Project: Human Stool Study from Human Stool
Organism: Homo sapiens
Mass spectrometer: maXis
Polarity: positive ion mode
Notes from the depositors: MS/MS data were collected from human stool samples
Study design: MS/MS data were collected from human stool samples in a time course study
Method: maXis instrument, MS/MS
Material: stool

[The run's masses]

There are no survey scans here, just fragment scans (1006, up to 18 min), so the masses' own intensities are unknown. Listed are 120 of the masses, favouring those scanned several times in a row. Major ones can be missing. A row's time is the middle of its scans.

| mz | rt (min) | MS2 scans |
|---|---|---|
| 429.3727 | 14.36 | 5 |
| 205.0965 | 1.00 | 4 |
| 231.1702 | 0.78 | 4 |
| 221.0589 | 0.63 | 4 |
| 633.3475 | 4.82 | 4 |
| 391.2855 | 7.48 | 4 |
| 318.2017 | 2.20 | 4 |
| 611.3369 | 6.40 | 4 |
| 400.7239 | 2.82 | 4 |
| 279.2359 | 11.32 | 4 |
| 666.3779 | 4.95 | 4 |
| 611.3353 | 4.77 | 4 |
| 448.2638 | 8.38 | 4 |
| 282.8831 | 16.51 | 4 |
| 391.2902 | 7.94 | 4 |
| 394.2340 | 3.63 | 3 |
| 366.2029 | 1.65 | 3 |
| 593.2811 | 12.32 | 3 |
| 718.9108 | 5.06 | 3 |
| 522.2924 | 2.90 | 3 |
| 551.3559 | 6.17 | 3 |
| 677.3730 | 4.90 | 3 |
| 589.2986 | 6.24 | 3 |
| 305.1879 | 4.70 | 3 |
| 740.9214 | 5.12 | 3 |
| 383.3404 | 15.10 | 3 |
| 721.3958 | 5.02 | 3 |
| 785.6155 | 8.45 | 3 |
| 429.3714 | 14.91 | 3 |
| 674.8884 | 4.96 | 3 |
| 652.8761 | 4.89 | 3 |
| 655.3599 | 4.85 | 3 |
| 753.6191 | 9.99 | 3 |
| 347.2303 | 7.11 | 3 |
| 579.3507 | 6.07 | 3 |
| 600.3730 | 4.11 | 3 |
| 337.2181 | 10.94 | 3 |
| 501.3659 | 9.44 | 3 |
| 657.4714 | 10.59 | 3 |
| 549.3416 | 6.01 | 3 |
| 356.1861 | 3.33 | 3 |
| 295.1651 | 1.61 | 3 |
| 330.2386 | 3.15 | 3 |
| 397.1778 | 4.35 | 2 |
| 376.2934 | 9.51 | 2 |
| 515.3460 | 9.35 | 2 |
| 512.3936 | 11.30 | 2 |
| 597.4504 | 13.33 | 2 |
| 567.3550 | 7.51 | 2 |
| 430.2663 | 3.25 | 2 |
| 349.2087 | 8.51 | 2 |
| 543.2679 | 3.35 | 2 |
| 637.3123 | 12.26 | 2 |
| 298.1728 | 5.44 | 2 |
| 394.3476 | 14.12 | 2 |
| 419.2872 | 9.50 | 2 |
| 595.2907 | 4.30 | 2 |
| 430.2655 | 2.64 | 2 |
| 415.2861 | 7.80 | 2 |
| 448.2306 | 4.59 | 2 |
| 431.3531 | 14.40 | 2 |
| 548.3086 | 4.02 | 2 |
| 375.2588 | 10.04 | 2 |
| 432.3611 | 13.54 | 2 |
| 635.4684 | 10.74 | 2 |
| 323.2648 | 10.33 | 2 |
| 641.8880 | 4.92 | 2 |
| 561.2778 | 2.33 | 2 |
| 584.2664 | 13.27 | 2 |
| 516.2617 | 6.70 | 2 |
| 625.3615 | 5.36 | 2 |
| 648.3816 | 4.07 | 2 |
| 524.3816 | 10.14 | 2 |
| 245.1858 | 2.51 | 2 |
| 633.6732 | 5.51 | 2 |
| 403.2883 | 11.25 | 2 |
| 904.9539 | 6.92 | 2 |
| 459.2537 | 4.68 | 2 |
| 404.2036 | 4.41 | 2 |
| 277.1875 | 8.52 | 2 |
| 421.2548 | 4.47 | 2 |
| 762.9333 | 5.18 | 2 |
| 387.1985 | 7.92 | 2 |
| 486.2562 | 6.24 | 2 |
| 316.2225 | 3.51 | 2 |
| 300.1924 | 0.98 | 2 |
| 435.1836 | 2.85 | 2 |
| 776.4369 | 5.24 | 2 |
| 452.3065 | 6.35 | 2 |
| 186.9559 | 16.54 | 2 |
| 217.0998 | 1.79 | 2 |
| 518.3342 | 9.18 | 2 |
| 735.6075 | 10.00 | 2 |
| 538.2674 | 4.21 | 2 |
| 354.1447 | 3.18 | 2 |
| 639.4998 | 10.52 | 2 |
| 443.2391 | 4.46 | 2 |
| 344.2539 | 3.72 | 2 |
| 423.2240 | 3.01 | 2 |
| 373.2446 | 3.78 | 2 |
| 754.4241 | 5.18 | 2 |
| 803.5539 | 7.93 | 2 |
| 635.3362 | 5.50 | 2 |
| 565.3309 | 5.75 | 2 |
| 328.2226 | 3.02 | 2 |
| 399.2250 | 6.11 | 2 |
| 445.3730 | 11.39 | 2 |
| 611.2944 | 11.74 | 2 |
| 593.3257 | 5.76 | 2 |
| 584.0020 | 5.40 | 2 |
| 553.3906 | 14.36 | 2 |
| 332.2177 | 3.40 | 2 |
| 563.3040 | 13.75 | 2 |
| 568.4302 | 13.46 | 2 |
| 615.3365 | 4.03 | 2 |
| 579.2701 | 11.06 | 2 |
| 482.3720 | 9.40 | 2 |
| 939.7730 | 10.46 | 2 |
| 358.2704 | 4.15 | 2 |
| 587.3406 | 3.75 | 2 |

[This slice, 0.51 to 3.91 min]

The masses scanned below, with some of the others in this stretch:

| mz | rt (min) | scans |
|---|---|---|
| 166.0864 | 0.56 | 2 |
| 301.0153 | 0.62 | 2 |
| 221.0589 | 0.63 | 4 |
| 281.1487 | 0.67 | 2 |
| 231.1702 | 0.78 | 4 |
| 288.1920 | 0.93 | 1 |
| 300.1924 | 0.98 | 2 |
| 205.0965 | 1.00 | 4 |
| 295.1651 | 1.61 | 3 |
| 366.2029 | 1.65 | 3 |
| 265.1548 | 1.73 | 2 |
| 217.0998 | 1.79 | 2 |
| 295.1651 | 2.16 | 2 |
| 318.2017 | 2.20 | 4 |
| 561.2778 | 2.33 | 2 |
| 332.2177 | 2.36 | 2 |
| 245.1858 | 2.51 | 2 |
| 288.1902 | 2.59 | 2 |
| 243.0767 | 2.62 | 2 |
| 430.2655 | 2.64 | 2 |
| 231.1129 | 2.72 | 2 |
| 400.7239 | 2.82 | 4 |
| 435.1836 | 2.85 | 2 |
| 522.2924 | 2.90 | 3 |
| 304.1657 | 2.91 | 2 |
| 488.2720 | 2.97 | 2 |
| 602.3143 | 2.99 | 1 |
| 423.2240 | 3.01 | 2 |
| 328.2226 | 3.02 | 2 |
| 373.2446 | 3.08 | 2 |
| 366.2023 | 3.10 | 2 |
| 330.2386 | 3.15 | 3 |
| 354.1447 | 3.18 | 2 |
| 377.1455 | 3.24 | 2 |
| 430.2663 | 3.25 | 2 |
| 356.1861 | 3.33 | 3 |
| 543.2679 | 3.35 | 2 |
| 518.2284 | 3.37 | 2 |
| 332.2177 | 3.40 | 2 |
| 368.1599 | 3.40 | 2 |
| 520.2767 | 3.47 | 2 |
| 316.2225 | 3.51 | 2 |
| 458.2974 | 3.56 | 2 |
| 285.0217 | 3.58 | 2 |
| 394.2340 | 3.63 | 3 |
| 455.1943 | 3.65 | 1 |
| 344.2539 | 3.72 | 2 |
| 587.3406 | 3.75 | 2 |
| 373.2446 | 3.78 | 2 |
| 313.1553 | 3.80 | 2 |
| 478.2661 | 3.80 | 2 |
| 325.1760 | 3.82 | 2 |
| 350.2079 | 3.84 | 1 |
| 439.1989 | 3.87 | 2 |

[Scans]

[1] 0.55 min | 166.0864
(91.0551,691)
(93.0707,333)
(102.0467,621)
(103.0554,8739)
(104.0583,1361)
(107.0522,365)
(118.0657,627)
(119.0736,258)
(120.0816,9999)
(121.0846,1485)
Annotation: C9H11NO2, seen as [M+H]+. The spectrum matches Phenylalanine, NC(Cc1ccccc1)C(=O)O (MSI level 2).
Peak assignments: m/z 120.0816 C8H10N+ phenylalanine immonium; m/z 118.0657 C8H8N+ (CH4O2 lost); m/z 103.0554 C8H7+ (CH5NO2 lost); m/z 93.0707 C7H9+ (C2H3NO2 lost); m/z 91.0551 C7H7+ benzyl/tropylium

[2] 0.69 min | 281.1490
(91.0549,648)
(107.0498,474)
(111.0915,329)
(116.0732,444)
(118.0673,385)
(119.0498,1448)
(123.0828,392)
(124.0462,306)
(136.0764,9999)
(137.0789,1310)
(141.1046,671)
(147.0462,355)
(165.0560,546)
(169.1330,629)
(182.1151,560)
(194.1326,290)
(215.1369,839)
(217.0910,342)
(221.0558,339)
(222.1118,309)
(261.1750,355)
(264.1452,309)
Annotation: Ion C14H21N2O4+, likely [M+H]+ of C14H20N2O4; structure open. Confidence 0.98.
Peak assignments: m/z 215.1369 C10H19N2O3+ (C4H2O lost); m/z 169.1330 C9H17N2O+; m/z 165.0560 C9H9O3+; m/z 136.0764 C8H10NO+; m/z 119.0498 C8H7O+; m/z 107.0498 C7H7O+; m/z 91.0549 C7H7+

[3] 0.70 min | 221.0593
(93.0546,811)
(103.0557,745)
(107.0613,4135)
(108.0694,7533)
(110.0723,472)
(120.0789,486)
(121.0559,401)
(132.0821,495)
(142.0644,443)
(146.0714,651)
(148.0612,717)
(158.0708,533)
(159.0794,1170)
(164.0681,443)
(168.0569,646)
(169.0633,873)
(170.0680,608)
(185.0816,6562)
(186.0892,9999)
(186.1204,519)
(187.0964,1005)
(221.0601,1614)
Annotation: Ion C10H10ClN4+, likely [M+H]+ of C10H9ClN4; structure open. Confidence 0.91.
Peak assignments: m/z 221.0601 precursor; m/z 185.0816 C10H9N4+ (HCl lost); m/z 158.0708 C9H8N3+ (CH2ClN lost); m/z 146.0714 C8H8N3+ (C2H2ClN lost); m/z 132.0821 C9H10N+ (CClN3 lost); m/z 120.0789 C8H10N+; m/z 107.0613 C6H7N2+; m/z 103.0557 C8H7+
Structure candidates for C10H9ClN4 [M+H]+, most likely first: 4-N-(6-chloropyridazin-3-yl)benzene-1,4-diamine, Nc1ccc(Nc2ccc(Cl)nn2)cc1 (0.28); 4-N-(5-chloropyrimidin-2-yl)benzene-1,4-diamine, Nc1ccc(Nc2ncc(Cl)cn2)cc1 (0.04); Nc1ccc(Nc2nccc(Cl)n2)cc1 (in silico) (0.03); none of these (0.65)

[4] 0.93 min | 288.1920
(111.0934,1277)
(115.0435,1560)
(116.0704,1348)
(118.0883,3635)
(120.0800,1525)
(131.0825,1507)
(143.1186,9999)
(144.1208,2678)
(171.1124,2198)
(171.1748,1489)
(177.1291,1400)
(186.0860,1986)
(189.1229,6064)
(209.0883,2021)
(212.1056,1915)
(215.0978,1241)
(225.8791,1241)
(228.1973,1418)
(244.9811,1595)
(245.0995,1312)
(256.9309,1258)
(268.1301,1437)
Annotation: Low-mass fragments fit 116.0704 C5H10NO2+, 111.0934 C6H11N2+.

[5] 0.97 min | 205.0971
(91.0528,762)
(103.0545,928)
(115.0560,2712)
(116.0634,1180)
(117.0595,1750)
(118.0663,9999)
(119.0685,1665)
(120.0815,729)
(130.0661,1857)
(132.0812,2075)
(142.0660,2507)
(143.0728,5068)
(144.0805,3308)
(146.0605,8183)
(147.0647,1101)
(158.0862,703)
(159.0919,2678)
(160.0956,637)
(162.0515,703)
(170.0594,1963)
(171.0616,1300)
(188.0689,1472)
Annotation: [M+H]+ of C11H12N2O2. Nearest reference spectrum Tryptophan, NC(Cc1c[nH]c2ccccc12)C(=O)O; the fit is partial, so an isomer is as likely.
Peak assignments: m/z 188.0689 C11H10NO2+ (NH3 lost); m/z 170.0594 C11H8NO+ (H2O + NH3 lost); m/z 159.0919 C10H11N2+ (CH2O2 lost); m/z 146.0605 C9H8NO+ (C2H5NO lost); m/z 144.0805 C10H10N+ (CH3NO2 lost); m/z 142.0660 C10H8N+ (CH5NO2 lost); m/z 132.0812 C9H10N+ (C2H3NO2 lost); m/z 130.0661 C9H8N+ (C2H5NO2 lost); m/z 118.0663 C8H8N+ (C3H5NO2 lost); m/z 115.0560 C9H7+ (C2H6N2O2 lost); m/z 91.0528 C7H7+

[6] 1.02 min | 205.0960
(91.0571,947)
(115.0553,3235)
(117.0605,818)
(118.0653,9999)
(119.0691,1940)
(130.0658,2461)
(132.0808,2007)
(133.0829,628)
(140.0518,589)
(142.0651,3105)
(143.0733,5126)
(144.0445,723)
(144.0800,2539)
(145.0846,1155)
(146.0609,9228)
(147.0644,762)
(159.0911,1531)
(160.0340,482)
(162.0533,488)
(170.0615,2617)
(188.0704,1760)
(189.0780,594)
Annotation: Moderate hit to Tryptophan, c1ccc2c(CC(N)C(=O)O)c[nH]c2c1; C11H12N2O2 as [M+H]+. The formula is firmer than the structure.
Peak assignments: m/z 188.0704 C11H10NO2+ (NH3 lost); m/z 170.0615 C11H8NO+ (H2O + NH3 lost); m/z 159.0911 C10H11N2+ (CH2O2 lost); m/z 146.0609 C9H8NO+ (C2H5NO lost); m/z 144.0800 C10H10N+ (CH3NO2 lost); m/z 142.0651 C10H8N+ (CH5NO2 lost); m/z 132.0808 C9H10N+ (C2H3NO2 lost); m/z 130.0658 C9H8N+ (C2H5NO2 lost); m/z 118.0653 C8H8N+ (C3H5NO2 lost); m/z 115.0553 C9H7+ (C2H6N2O2 lost)

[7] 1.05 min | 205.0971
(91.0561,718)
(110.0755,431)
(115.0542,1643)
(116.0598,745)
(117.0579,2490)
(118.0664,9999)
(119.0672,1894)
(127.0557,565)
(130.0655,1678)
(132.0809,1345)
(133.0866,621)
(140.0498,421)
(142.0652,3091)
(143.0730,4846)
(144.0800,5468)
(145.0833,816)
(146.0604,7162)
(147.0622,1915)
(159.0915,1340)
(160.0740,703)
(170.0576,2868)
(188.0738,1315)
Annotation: C11H12N2O2, [M+H]+: Tryptophan or an isomer (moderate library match). NC(Cc1c[nH]c2ccccc12)C(=O)O.
Peak assignments: m/z 159.0915 C10H11N2+ (CH2O2 lost); m/z 146.0604 C9H8NO+ (C2H5NO lost); m/z 144.0800 C10H10N+ (CH3NO2 lost); m/z 142.0652 C10H8N+ (CH5NO2 lost); m/z 132.0809 C9H10N+ (C2H3NO2 lost); m/z 130.0655 C9H8N+ (C2H5NO2 lost); m/z 127.0557 C10H7+ (CH6N2O2 lost); m/z 118.0664 C8H8N+ (C3H5NO2 lost); m/z 115.0542 C9H7+ (C2H6N2O2 lost); m/z 91.0561 C7H7+

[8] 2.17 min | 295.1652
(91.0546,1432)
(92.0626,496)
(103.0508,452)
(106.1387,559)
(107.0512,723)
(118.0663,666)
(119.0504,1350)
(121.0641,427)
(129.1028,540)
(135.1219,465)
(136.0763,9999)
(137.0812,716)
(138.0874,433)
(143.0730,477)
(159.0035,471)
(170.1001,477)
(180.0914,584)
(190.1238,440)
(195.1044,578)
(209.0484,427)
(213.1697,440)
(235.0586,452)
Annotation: Ion C15H23N2O4+, likely [M+H]+ of C15H22N2O4; structure open. Confidence 0.93.
Peak assignments: m/z 190.1238 C12H16NO+; m/z 136.0763 C8H10NO+; m/z 129.1028 C6H13N2O+; m/z 121.0641 C8H9O+; m/z 119.0504 C8H7O+; m/z 118.0663 C8H8N+; m/z 103.0508 C3H7N2O2+; m/z 91.0546 C7H7+

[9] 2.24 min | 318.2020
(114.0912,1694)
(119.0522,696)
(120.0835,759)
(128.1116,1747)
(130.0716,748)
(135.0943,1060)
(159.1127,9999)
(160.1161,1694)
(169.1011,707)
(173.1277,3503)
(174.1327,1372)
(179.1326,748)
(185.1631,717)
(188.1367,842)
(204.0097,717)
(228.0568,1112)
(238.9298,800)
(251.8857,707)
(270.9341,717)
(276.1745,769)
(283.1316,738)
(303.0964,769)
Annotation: The ion is C14H28N3O5+. Confidence 0.90.
Peak assignments: m/z 185.1631 C10H21N2O+; m/z 173.1277 C8H17N2O2+; m/z 169.1011 C13H13+; m/z 159.1127 C7H15N2O2+; m/z 114.0912 C6H12NO+

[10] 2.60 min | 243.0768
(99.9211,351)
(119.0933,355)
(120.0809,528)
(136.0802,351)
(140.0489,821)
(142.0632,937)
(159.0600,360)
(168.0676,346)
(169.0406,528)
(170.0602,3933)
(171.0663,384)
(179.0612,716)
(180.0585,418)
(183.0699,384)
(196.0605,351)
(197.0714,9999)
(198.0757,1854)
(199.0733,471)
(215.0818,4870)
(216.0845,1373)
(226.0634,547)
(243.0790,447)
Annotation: Ion C13H11N2O3+, likely [M+H]+ of C13H10N2O3; structure open. Confidence 0.95.
Peak assignments: m/z 243.0790 precursor; m/z 215.0818 C12H11N2O2+ (CO lost); m/z 197.0714 C12H9N2O+ (CH2O2 lost); m/z 179.0612 C12H7N2+ (CH2O2 + H2O lost); m/z 170.0602 C11H8NO+ (C2H3NO2 lost); m/z 140.0489 C10H6N+
Structure candidates for C13H10N2O3 [M+H]+, most likely first: Cc1nc(C(=O)O)cc2c1[nH]c1ccc(O)cc12 (in silico) (0.08); 5-(6-hydroxy-1H-indol-3-yl)-1H-pyrrole-2-carboxylic acid, O=C(O)c1ccc(-c2c[nH]c3cc(O)ccc23)[nH]1 (0.04); Cc1nc(C(=O)O)cc2c1[nH]c1cc(O)ccc12 (in silico) (0.03); 5-(4-hydroxy-1H-indol-3-yl)-1H-pyrrole-2-carboxylic acid, O=C(O)c1ccc(-c2c[nH]c3cccc(O)c23)[nH]1 (0.03); none of these (0.82)

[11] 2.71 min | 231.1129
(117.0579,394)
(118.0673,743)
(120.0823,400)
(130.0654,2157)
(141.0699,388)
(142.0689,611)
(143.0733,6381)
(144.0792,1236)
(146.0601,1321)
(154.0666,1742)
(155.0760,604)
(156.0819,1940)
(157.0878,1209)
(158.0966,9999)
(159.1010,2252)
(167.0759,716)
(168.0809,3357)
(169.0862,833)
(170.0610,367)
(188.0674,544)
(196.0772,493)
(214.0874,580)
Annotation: [M+H]+ of Tetrahydroharman-3-carboxylic acid (C13H14N2O2); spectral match. CC1NC(C(=O)O)Cc2c1[nH]c1ccccc21.
Peak assignments: m/z 214.0874 C13H12NO2+ (NH3 lost); m/z 196.0772 C13H10NO+ (H2O + NH3 lost); m/z 168.0809 C12H10N+ (CH5NO2 lost); m/z 158.0966 C11H12N+ (C2H3NO2 lost); m/z 156.0819 C11H10N+ (C2H5NO2 lost); m/z 154.0666 C11H8N+ (C2H7NO2 lost); m/z 146.0601 C9H8NO+ (C4H7NO lost); m/z 130.0654 C9H8N+ indolylmethyl (quinolinium)

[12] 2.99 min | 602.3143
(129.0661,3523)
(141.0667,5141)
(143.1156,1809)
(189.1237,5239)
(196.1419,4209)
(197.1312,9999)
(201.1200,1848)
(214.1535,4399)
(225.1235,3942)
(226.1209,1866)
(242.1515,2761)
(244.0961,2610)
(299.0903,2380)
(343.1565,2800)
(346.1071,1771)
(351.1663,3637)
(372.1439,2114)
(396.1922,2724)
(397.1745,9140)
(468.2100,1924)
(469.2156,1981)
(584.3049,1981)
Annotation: Ion C25H44N7O10+, likely [M+H]+ of C25H43N7O10; structure open. Confidence 0.91. Likely class: Carboxylic acids and derivatives. This scan alone may not settle the call.
Peak assignments: m/z 584.3049 C25H42N7O9+ (H2O lost); m/z 225.1235 C11H17N2O3+; m/z 197.1312 C15H17+; m/z 196.1419 C5H18N5O3+; m/z 189.1237 C8H17N2O3+; m/z 141.0667 C6H9N2O2+; m/z 129.0661 C5H9N2O2+

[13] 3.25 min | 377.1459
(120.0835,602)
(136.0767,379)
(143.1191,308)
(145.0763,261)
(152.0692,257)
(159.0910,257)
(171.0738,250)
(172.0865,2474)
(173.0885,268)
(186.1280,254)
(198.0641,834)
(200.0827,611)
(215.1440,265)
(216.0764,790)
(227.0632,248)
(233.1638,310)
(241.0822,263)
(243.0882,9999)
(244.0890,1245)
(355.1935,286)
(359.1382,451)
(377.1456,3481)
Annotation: Riboflavin, Cc1cc2nc3c(=O)[nH]c(=O)nc-3n(CC(O)C(O)C(O)CO)c2cc1C; C17H20N4O6, [M+H]+. No standard was run. Confidence 0.91.
Peak assignments: m/z 377.1456 precursor; m/z 359.1382 C17H19N4O5+ (H2O lost); m/z 216.0764 C11H10N3O2+; m/z 200.0827 C11H10N3O+; m/z 172.0865 C10H10N3+
Structure candidates for C17H20N4O6 [M+H]+, most likely first: Riboflavin, Cc1cc2nc3c(=O)[nH]c(=O)nc-3n(CC(O)C(O)C(O)CO)c2cc1C (0.91); none of these (0.09)

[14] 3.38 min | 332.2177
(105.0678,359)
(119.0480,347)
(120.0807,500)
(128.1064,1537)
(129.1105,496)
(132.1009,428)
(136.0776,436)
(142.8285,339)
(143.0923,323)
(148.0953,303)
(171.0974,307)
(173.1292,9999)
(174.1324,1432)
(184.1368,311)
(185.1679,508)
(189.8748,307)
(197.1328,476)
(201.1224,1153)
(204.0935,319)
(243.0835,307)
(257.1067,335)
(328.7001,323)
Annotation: Ion C15H30N3O5+, likely [M+H]+ of C15H29N3O5; structure open. Confidence 0.91.
Peak assignments: m/z 201.1224 C9H17N2O3+; m/z 173.1292 C8H17N2O2+; m/z 136.0776 C8H10NO+; m/z 132.1009 C6H14NO2+; m/z 128.1064 C7H14NO+; m/z 120.0807 C8H10N+

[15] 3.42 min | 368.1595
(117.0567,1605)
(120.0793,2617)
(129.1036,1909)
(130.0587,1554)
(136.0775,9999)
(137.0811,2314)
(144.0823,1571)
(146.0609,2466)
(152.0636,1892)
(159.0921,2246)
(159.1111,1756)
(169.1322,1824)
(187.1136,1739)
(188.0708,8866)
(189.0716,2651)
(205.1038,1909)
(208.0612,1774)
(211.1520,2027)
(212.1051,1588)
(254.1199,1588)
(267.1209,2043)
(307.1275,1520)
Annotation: Ion C20H22N3O4+, likely [M+H]+ of C20H21N3O4; structure open. Confidence 0.71.
Peak assignments: m/z 254.1199 C16H16NO2+; m/z 208.0612 C10H10NO4+; m/z 188.0708 C11H10NO2+; m/z 187.1136 C13H15O+; m/z 159.1111 C7H15N2O2+; m/z 159.0921 C10H11N2+; m/z 146.0609 C9H8NO+; m/z 144.0823 C10H10N+; m/z 136.0775 C8H10NO+; m/z 129.1036 C6H13N2O+; m/z 120.0793 C8H10N+
Structure candidates for C20H21N3O4 [M+H]+, most likely first: YW dipeptide, NC(Cc1ccc(O)cc1)C(=O)NC(Cc1c[nH]c2ccccc12)C(=O)O (0.43); none of these (0.57)

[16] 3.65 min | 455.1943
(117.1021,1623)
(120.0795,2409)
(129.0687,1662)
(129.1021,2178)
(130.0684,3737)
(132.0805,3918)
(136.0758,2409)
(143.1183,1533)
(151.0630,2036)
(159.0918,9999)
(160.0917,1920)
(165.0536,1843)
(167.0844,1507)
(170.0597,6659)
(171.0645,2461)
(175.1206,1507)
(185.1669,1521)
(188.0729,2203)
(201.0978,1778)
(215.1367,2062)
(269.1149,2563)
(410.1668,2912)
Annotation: Low-mass fragments fit 117.1021 C5H13N2O+.

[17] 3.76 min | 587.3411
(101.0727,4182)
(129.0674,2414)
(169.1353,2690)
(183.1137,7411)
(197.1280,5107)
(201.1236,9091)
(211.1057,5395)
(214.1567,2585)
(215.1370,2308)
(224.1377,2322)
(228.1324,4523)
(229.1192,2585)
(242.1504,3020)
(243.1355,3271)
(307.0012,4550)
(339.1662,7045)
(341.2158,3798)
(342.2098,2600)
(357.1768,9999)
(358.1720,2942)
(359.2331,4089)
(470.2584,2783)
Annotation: Ion C26H47N6O9+, likely [M+H]+ of C26H46N6O9; structure open. Confidence 0.96.
Peak assignments: m/z 470.2584 C21H36N5O7+; m/z 358.1720 C14H24N5O6+; m/z 242.1504 C11H20N3O3+; m/z 201.1236 C9H17N2O3+; m/z 197.1280 C10H17N2O2+; m/z 183.1137 C9H15N2O2+; m/z 169.1353 C9H17N2O+; m/z 129.0674 C5H9N2O2+; m/z 101.0727 C4H9N2O+

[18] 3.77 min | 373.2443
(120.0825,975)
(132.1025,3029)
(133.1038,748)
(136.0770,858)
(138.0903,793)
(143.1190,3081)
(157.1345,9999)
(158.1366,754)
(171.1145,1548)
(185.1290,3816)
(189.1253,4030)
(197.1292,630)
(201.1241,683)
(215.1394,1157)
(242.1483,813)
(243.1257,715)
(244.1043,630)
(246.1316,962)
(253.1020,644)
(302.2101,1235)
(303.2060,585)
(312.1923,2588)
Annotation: Best ion formula, uncertain: C17H33N4O5+. Confidence 0.53.
Peak assignments: m/z 312.1923 C15H26N3O4+ (C2H7NO lost); m/z 303.2060 C13H27N4O4+ (C4H6O lost); m/z 246.1316 C11H20NO5+; m/z 242.1483 C11H20N3O3+; m/z 215.1394 C10H19N2O3+; m/z 201.1241 C9H17N2O3+; m/z 197.1292 C10H17N2O2+; m/z 185.1290 C9H17N2O2+; m/z 171.1145 C8H15N2O2+; m/z 157.1345 C8H17N2O+; m/z 143.1190 C7H15N2O+; m/z 138.0903 C8H12NO+; m/z 136.0770 C8H10NO+; m/z 132.1025 C6H14NO2+; m/z 120.0825 C8H10N+

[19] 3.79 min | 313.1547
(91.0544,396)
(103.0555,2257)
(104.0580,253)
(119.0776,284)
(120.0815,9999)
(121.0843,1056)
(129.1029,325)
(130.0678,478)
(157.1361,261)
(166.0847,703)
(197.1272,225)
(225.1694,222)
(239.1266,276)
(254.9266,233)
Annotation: [M+H]+ of C18H20N2O3; probably Phe-Phe, NC(Cc1ccccc1)C(=O)NC(Cc1ccccc1)C(=O)O or a near isomer. Confidence 0.85.
Peak assignments: m/z 166.0847 C9H12NO2+; m/z 120.0815 C8H10N+; m/z 103.0555 C8H7+

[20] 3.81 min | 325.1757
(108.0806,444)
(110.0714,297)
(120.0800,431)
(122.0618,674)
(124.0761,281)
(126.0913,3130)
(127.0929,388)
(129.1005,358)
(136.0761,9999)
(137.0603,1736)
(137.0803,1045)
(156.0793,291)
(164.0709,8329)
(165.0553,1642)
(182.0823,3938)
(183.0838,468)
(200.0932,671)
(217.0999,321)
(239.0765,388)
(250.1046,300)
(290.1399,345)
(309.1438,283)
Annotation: Best ion formula, uncertain: C16H25N2O5+. The call may need more than this one scan. Confidence 0.66.
Peak assignments: m/z 200.0932 C9H14NO4+; m/z 182.0823 C9H12NO3+; m/z 165.0553 C9H9O3+; m/z 164.0709 C9H10NO2+; m/z 137.0603 C8H9O2+; m/z 136.0761 C8H10NO+; m/z 126.0913 C7H12NO+; m/z 122.0618 C7H8NO+; m/z 120.0800 C8H10N+; m/z 108.0806 C7H10N+

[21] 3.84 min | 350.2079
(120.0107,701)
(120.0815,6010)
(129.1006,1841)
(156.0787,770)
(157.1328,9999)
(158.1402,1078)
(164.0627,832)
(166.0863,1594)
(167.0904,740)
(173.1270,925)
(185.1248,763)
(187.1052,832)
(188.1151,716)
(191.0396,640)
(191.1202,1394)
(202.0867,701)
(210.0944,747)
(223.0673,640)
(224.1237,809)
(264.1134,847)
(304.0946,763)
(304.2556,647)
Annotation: Best ion formula, uncertain: C18H28N3O4+. Confidence 0.58.
Peak assignments: m/z 202.0867 C12H12NO2+; m/z 191.1202 C11H15N2O+; m/z 173.1270 C8H17N2O2+; m/z 166.0863 C9H12NO2+; m/z 157.1328 C8H17N2O+; m/z 129.1006 C6H13N2O+; m/z 120.0815 C8H10N+

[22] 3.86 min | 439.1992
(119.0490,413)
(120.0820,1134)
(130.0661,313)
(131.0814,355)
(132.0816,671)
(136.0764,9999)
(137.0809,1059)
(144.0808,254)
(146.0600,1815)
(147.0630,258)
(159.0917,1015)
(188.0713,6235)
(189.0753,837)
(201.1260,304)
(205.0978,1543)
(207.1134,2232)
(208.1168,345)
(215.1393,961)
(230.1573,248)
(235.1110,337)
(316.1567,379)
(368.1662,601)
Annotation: Ion C23H27N4O5+, likely [M+H]+ of C23H26N4O5; structure open. Confidence 0.97. Likely class: Polypeptides.
Peak assignments: m/z 215.1393 C10H19N2O3+; m/z 207.1134 C11H15N2O2+; m/z 205.0978 C11H13N2O2+; m/z 188.0713 C11H10NO2+; m/z 159.0917 C10H11N2+; m/z 146.0600 C9H8NO+; m/z 136.0764 C8H10NO+; m/z 132.0816 C9H10N+; m/z 120.0820 C8H10N+; m/z 119.0490 C8H7O+
Structure candidates for C23H26N4O5 [M+H]+, most likely first: CC(N)C(=O)NC(Cc1ccc(O)cc1)C(=O)NC(Cc1c[nH]c2ccccc12)C(=O)O (0.44); none of these (0.56)

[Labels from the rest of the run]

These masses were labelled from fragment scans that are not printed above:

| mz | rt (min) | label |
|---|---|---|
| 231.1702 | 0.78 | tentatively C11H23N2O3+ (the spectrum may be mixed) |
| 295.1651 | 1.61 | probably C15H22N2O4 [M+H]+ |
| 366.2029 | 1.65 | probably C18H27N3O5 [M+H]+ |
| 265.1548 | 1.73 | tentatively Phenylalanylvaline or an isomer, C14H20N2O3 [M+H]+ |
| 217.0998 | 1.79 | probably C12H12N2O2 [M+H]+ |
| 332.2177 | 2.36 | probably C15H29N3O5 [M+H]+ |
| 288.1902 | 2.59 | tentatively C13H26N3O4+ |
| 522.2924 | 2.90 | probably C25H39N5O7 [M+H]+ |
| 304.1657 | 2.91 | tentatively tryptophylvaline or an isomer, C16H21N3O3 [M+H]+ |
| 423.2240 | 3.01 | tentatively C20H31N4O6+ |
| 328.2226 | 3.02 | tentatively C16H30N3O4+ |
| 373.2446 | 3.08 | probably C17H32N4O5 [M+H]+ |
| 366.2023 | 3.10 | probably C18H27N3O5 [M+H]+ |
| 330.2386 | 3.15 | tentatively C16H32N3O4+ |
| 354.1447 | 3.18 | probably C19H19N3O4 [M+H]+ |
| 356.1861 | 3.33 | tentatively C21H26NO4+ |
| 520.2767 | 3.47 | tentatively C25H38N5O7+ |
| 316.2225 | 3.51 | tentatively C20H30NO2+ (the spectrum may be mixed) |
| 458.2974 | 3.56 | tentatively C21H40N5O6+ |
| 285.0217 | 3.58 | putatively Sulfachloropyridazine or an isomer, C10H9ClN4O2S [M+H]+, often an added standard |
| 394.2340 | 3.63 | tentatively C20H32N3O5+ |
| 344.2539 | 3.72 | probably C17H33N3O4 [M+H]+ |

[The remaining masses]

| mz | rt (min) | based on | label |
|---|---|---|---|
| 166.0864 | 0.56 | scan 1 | putatively Phenylalanine, C9H11NO2 [M+H]+ |
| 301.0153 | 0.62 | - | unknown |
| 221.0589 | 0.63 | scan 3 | probably C10H9ClN4 [M+H]+ |
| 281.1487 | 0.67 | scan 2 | probably C14H20N2O4 [M+H]+ |
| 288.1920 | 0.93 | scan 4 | unknown |
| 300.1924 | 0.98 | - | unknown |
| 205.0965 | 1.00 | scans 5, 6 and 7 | tentatively Tryptophan or an isomer, C11H12N2O2 [M+H]+ |
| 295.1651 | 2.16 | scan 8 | probably C15H22N2O4 [M+H]+ |
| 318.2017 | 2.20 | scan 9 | C14H28N3O5+ |
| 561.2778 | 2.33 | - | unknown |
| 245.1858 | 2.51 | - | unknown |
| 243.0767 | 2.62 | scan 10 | probably C13H10N2O3 [M+H]+ |
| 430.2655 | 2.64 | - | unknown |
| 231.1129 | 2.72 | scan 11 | putatively Tetrahydroharman-3-carboxylic acid, C13H14N2O2 [M+H]+ |
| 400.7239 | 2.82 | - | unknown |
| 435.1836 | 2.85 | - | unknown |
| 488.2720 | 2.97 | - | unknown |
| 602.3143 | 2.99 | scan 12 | probably C25H43N7O10 [M+H]+ |
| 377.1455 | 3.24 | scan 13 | Riboflavin, C17H20N4O6 [M+H]+ |
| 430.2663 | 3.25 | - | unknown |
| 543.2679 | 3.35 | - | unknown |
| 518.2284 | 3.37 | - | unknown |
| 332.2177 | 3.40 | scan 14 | probably C15H29N3O5 [M+H]+ |
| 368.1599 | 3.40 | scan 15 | probably C20H21N3O4 [M+H]+ |
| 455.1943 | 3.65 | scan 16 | unknown |
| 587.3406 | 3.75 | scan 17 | probably C26H46N6O9 [M+H]+ |
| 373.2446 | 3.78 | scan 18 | tentatively C17H33N4O5+ |
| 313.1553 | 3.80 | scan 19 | likely Phe-Phe or an isomer, C18H20N2O3 [M+H]+ |
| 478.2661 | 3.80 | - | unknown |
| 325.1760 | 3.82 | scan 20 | tentatively C16H25N2O5+ |
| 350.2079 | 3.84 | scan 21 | tentatively C18H28N3O4+ |
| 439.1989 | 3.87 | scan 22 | probably C23H26N4O5 [M+H]+ |